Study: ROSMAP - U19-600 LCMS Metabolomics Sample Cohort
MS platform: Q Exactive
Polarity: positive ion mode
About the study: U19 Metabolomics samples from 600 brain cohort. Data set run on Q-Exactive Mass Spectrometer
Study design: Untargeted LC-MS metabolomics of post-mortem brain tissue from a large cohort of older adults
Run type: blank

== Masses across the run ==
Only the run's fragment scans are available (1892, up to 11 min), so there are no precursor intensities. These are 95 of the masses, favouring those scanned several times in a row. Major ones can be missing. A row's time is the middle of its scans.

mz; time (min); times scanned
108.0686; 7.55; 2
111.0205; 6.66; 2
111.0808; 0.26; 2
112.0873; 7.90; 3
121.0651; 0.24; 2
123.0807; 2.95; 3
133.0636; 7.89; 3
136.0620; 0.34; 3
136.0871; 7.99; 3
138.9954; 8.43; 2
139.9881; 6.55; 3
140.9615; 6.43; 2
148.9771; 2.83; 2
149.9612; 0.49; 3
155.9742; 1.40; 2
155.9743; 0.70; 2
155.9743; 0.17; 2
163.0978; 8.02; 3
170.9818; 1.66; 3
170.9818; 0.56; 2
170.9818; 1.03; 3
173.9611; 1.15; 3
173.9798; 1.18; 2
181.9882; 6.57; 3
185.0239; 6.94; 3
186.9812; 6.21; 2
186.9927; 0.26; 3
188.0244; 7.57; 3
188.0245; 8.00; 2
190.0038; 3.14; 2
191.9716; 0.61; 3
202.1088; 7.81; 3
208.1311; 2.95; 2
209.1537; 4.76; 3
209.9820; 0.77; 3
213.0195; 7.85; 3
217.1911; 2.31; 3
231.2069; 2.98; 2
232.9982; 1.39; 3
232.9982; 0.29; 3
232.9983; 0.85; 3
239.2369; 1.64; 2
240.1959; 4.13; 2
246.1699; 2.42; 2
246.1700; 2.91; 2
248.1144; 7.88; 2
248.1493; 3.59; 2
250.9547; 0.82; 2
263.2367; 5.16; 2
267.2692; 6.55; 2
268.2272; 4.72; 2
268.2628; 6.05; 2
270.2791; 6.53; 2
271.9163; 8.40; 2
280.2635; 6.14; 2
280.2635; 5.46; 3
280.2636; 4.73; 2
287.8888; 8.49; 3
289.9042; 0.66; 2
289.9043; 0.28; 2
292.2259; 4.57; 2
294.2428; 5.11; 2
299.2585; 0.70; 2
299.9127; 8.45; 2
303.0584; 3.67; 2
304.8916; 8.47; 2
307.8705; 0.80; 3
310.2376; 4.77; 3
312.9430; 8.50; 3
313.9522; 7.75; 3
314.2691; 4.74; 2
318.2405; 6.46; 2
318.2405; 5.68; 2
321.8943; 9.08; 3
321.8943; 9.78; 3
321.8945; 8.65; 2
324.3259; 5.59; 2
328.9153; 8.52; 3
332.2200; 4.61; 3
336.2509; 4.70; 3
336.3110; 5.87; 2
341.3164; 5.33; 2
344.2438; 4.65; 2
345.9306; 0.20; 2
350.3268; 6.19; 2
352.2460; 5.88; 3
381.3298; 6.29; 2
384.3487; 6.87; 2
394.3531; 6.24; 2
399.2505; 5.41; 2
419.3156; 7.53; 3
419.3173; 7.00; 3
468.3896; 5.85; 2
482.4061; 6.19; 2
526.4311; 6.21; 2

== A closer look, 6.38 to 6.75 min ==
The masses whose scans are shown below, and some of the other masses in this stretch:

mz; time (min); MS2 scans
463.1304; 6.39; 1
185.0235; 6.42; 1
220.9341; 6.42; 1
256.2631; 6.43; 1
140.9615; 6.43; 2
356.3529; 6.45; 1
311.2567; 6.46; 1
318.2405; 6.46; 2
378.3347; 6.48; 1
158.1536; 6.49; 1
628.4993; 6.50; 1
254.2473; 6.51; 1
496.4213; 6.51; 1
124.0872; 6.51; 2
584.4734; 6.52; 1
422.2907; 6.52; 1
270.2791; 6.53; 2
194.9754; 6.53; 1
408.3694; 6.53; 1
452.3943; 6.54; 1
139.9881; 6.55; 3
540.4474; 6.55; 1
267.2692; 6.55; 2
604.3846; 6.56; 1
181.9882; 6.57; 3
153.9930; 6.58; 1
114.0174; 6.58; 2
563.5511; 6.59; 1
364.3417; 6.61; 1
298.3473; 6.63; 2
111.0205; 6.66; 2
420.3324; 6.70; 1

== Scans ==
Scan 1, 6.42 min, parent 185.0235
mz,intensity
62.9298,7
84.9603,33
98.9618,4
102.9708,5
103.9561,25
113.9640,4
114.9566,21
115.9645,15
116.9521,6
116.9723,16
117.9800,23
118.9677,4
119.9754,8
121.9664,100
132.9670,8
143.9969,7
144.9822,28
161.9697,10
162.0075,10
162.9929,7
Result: Likely inorganic or metal-containing ion.

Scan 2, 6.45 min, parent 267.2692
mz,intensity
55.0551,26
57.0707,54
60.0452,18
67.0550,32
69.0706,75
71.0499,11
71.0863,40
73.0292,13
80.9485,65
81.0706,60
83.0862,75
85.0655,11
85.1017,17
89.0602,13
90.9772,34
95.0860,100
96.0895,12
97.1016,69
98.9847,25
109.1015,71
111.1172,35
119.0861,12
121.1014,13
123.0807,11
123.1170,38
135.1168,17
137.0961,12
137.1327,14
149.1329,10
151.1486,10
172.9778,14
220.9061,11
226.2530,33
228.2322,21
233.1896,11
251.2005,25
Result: Tentatively the lipid FOH 18:2 (C18H34O, [M+H]+).
Peak formulas, by exact mass:
- 55.0551 C4H7+
- 57.0707 C4H9+
- 67.0550 C5H7+
- 69.0706 C5H9+
- 71.0499 C4H7O+
- 71.0863 C5H11+
- 81.0706 C6H9+
- 83.0862 C6H11+
- 85.0655 C5H9O+
- 85.1017 C6H13+
- 95.0860 C7H11+
- 97.1016 C7H13+
- 109.1015 C8H13+
- 111.1172 C8H15+
- 121.1014 C9H13+
- 123.1170 C9H15+
- 135.1168 C10H15+
- 137.1327 C10H17+
- 151.1486 C11H19+

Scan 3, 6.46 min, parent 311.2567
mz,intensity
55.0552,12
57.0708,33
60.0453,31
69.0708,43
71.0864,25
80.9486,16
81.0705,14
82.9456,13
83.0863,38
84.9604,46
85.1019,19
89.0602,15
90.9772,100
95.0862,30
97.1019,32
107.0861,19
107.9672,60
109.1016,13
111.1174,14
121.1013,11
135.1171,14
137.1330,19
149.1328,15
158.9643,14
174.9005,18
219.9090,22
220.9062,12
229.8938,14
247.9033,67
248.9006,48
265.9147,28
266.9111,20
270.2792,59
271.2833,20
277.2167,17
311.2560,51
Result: Small ions: 149.1328 C11H17+, 137.1330 C10H17+, 135.1171 C10H15+, 121.1013 C9H13+, 111.1174 C8H15+, 109.1016 C8H13+, 107.0861 C8H11+, 97.1019 C7H13+, 95.0862 C7H11+, 89.0602 C4H9O2+, 85.1019 C6H13+, 83.0863 C6H11+, 81.0705 C6H9+. No formula scored well. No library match.

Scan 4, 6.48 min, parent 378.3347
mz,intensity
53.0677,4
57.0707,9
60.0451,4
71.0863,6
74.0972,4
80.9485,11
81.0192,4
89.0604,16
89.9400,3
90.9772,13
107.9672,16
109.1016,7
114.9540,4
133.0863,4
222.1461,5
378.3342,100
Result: The ion is C22H45NNaO2+. Another ion of the same compound would help confirm this.

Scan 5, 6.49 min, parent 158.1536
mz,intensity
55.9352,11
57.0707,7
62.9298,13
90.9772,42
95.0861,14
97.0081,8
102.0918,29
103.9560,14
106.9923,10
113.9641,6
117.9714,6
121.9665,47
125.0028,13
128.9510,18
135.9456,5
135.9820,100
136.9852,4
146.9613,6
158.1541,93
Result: Best ion formula, uncertain: C9H20NO+. Some main peaks are unassigned, so the spectrum may be mixed.

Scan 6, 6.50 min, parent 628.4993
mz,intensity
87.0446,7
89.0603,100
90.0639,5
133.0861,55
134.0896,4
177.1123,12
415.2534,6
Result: [M+NH4]+ of C32H66O10; a weak lead is CCCCCCCCCCCCCCOCCOCCOCCOCCOCCOCCOCCOCCOCCO or something close to it.
Peak formulas, by exact mass:
- 87.0446 C4H7O2+
- 89.0603 C4H9O2+
- 133.0861 C6H13O3+
- 177.1123 C8H17O4+

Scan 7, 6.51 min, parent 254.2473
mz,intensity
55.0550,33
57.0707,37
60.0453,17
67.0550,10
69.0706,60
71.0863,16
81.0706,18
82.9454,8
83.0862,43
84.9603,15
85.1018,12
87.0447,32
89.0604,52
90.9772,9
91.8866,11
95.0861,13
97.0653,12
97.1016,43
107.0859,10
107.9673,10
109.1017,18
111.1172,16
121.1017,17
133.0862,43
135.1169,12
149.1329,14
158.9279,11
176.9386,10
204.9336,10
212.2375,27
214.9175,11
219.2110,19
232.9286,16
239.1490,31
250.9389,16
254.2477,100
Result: Ion C16H32NO+, likely [M+H]+ of C16H31NO; structure open.
Peak formulas, by exact mass:
- 55.0550 C4H7+
- 57.0707 C4H9+
- 60.0453 C2H6NO+
- 67.0550 C5H7+
- 69.0706 C5H9+
- 71.0863 C5H11+
- 81.0706 C6H9+
- 83.0862 C6H11+
- 85.1018 C6H13+
- 95.0861 C7H11+
- 97.0653 C6H9O+
- 97.1016 C7H13+
- 107.0859 C8H11+
- 109.1017 C8H13+
- 111.1172 C8H15+
- 121.1017 C9H13+
- 135.1169 C10H15+
- 212.2375 C14H30N+ (C2H2O lost)
- 219.2110 C16H27+ (H2O + NH3 lost)
- 254.2477 C16H32NO+ precursor

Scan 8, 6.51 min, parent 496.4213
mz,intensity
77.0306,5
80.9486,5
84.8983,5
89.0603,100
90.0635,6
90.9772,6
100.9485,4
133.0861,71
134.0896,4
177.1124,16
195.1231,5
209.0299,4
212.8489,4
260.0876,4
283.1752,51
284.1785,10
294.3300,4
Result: Ion C26H58NO7+, likely [M+NH4]+ of C26H54O7; structure open.
Peak formulas, by exact mass:
- 195.1231 C8H19O5+
- 283.1752 C12H27O7+

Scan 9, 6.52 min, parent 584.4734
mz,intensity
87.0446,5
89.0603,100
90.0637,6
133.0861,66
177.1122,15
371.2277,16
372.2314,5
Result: [M+NH4]+ of C30H62O9; a weak lead is CCCCCCCCCCCCCCOCCOCCOCCOCCOCCOCCOCCOCCO or something close to it. Likely class: Organooxygen compounds.
Peak formulas, by exact mass:
- 87.0446 C4H7O2+
- 89.0603 C4H9O2+
- 133.0861 C6H13O3+
- 177.1122 C8H17O4+
- 371.2277 C16H35O9+

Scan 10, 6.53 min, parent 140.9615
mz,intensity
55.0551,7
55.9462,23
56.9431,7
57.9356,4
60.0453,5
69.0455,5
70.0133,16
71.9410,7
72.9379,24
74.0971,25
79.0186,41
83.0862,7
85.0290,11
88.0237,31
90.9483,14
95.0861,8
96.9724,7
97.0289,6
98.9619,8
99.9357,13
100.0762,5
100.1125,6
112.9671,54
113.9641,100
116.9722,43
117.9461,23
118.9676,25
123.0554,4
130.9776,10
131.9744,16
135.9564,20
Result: Likely inorganic or metal-containing ion.

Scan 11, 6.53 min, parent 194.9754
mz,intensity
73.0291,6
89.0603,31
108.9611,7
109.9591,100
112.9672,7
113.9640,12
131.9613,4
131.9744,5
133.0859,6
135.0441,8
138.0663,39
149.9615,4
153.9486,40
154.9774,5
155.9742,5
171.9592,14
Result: Likely inorganic or metal-containing ion.

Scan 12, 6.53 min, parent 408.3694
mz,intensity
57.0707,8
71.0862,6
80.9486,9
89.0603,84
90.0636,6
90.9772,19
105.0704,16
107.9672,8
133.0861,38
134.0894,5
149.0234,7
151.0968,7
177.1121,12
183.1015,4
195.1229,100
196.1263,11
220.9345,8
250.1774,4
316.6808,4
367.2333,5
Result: Ion C22H50NO5+, likely [M+NH4]+ of C22H46O5; structure open. Likely class: Organooxygen compounds.
Ranked candidates for C22H46O5 [M+NH4]+:
- 2-[2-[2-(2-tetradecoxyethoxy)ethoxy]ethoxy]ethanol, CCCCCCCCCCCCCCOCCOCCOCCOCCO 0.29
- CCCCCCCCCCCCC(C)OCCOCCOCCOCCO (in silico) 0.03
- something else 0.68
Peak formulas, by exact mass:
- 57.0707 C4H9+
- 71.0862 C5H11+
- 105.0704 C8H9+
- 151.0968 C6H15O4+
- 195.1229 C8H19O5+

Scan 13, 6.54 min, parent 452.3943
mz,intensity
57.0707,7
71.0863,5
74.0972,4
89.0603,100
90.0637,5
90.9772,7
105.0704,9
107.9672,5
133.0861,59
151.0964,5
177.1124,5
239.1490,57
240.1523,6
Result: [M+NH4]+ of C24H50O6; probably CCCCCCCCCCCCCCOCCOCCOCCOCCOCCO or a near isomer. Likely class: Organooxygen compounds.
Peak formulas, by exact mass:
- 57.0707 C4H9+
- 71.0863 C5H11+
- 105.0704 C8H9+
- 151.0964 C6H15O4+
- 239.1490 C10H23O6+

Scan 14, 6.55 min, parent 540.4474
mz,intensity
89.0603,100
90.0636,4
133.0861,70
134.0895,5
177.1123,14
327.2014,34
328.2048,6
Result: [M+NH4]+ of C28H58O8; a weak lead is CCCCCCCCCCCCCCOCCOCCOCCOCCOCCOCCOCCO or something close to it.
Peak formulas, by exact mass:
- 327.2014 C14H31O8+

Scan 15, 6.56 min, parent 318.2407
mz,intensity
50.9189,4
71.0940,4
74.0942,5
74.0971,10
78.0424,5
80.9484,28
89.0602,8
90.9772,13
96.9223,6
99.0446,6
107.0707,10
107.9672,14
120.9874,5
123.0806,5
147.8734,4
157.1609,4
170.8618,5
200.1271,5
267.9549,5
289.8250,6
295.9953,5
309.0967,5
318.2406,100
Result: The ion is C18H33NNaO2+. Another ion of the same compound would help confirm this.

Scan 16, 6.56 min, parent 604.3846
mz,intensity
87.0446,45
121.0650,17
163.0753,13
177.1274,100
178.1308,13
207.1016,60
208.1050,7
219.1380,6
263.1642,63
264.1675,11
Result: Likely Cc1cc(CCC(=O)OCCOCCOCCOC(=O)CCc2cc(C)c(O)c(C(C)(C)C)c2)cc(C(C)(C)C)c1O (C34H50O8, [M+NH4]+). Likely class: Benzene and substituted derivatives.
Ranked candidates for C34H50O8 [M+NH4]+:
- Cc1cc(CCC(=O)OCCOCCOCCOC(=O)CCc2cc(C)c(O)c(C(C)(C)C)c2)cc(C(C)(C)C)c1O 0.85
- something else 0.15
Peak formulas, by exact mass:
- 87.0446 C4H7O2+
- 121.0650 C8H9O+
- 163.0753 C10H11O2+
- 177.1274 C12H17O+
- 207.1016 C12H15O3+
- 219.1380 C14H19O2+
- 263.1642 C16H23O3+

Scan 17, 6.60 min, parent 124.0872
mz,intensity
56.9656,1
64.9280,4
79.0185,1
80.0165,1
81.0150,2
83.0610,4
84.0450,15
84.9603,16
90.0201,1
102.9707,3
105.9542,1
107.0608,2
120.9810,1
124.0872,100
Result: The ion is C6H10N3+. A better scan would help confirm this.

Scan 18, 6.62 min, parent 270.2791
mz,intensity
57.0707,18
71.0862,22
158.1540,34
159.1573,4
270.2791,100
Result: Ion C17H36NO+, likely [M+H]+ of C17H35NO; structure open.
Ranked candidates for C17H35NO [M+H]+:
- N,N-bis(2-ethylhexyl)formamide, CCCCC(CC)CN(C=O)CC(CC)CCCC 0.28
- N,N-dioctylformamide, CCCCCCCCN(C=O)CCCCCCCC 0.06
- N-octylnonanamide, CCCCCCCCNC(=O)CCCCCCCC 0.04
- something else 0.62
Peak formulas, by exact mass:
- 57.0707 C4H9+
- 71.0862 C5H11+
- 158.1540 C9H20NO+
- 270.2791 C17H36NO+ precursor

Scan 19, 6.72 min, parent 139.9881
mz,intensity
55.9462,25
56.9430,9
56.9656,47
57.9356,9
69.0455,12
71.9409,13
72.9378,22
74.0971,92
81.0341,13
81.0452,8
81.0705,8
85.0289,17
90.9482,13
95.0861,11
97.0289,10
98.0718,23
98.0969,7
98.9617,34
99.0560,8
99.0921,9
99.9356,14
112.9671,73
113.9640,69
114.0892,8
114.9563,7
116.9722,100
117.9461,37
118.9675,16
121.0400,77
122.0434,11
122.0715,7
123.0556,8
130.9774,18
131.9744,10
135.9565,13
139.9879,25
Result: Likely inorganic or metal-containing ion. A better scan would help confirm this.

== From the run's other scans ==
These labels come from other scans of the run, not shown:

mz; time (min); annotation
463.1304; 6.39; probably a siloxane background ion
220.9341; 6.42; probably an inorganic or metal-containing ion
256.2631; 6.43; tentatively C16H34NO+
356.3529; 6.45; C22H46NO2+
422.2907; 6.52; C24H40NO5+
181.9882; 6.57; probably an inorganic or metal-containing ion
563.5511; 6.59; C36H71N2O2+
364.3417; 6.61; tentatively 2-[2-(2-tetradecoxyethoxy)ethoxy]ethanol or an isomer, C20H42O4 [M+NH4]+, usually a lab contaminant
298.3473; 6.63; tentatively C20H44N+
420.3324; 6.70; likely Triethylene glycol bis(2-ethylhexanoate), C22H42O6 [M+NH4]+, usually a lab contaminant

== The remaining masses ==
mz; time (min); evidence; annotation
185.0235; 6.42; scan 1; probably an inorganic or metal-containing ion
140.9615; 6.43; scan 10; probably an inorganic or metal-containing ion
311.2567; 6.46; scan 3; unlabelled
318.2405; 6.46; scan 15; probably C18H33NNaO2+
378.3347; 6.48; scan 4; probably C22H45NNaO2+
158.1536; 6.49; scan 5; tentatively C9H20NO+ (the spectrum may be mixed)
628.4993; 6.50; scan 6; tentatively CCCCCCCCCCCCCCOCCOCCOCCOCCOCCOCCOCCOCCOCCO or an isomer, C32H66O10 [M+NH4]+, usually a lab contaminant
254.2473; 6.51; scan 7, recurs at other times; probably C16H31NO [M+H]+ (perhaps background, or a peak's tail)
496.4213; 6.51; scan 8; probably C26H54O7 [M+NH4]+, in a PEG-type series, so probably a contaminant
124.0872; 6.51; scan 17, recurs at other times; probably C6H10N3+ (perhaps background, or a peak's tail)
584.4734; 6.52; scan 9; tentatively CCCCCCCCCCCCCCOCCOCCOCCOCCOCCOCCOCCOCCO or an isomer, C30H62O9 [M+NH4]+, usually a lab contaminant
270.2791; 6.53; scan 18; probably C17H35NO [M+H]+
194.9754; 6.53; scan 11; probably an inorganic or metal-containing ion
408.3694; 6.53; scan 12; probably C22H46O5 [M+NH4]+, in a PEG-type series, so probably a contaminant
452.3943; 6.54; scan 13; likely CCCCCCCCCCCCCCOCCOCCOCCOCCOCCO or an isomer, C24H50O6 [M+NH4]+, usually a lab contaminant
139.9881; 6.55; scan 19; probably an inorganic or metal-containing ion
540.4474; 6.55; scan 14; tentatively CCCCCCCCCCCCCCOCCOCCOCCOCCOCCOCCOCCO or an isomer, C28H58O8 [M+NH4]+, usually a lab contaminant
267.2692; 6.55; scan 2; tentatively FOH 18:2, C18H34O [M+H]+
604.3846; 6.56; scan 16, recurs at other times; likely Cc1cc(CCC(=O)OCCOCCOCCOC(=O)CCc2cc(C)c(O)c(C(C)(C)C)c2)cc(C(C)(C)C)c1O, C34H50O8 [M+NH4]+, usually a lab contaminant (perhaps background, or a peak's tail)
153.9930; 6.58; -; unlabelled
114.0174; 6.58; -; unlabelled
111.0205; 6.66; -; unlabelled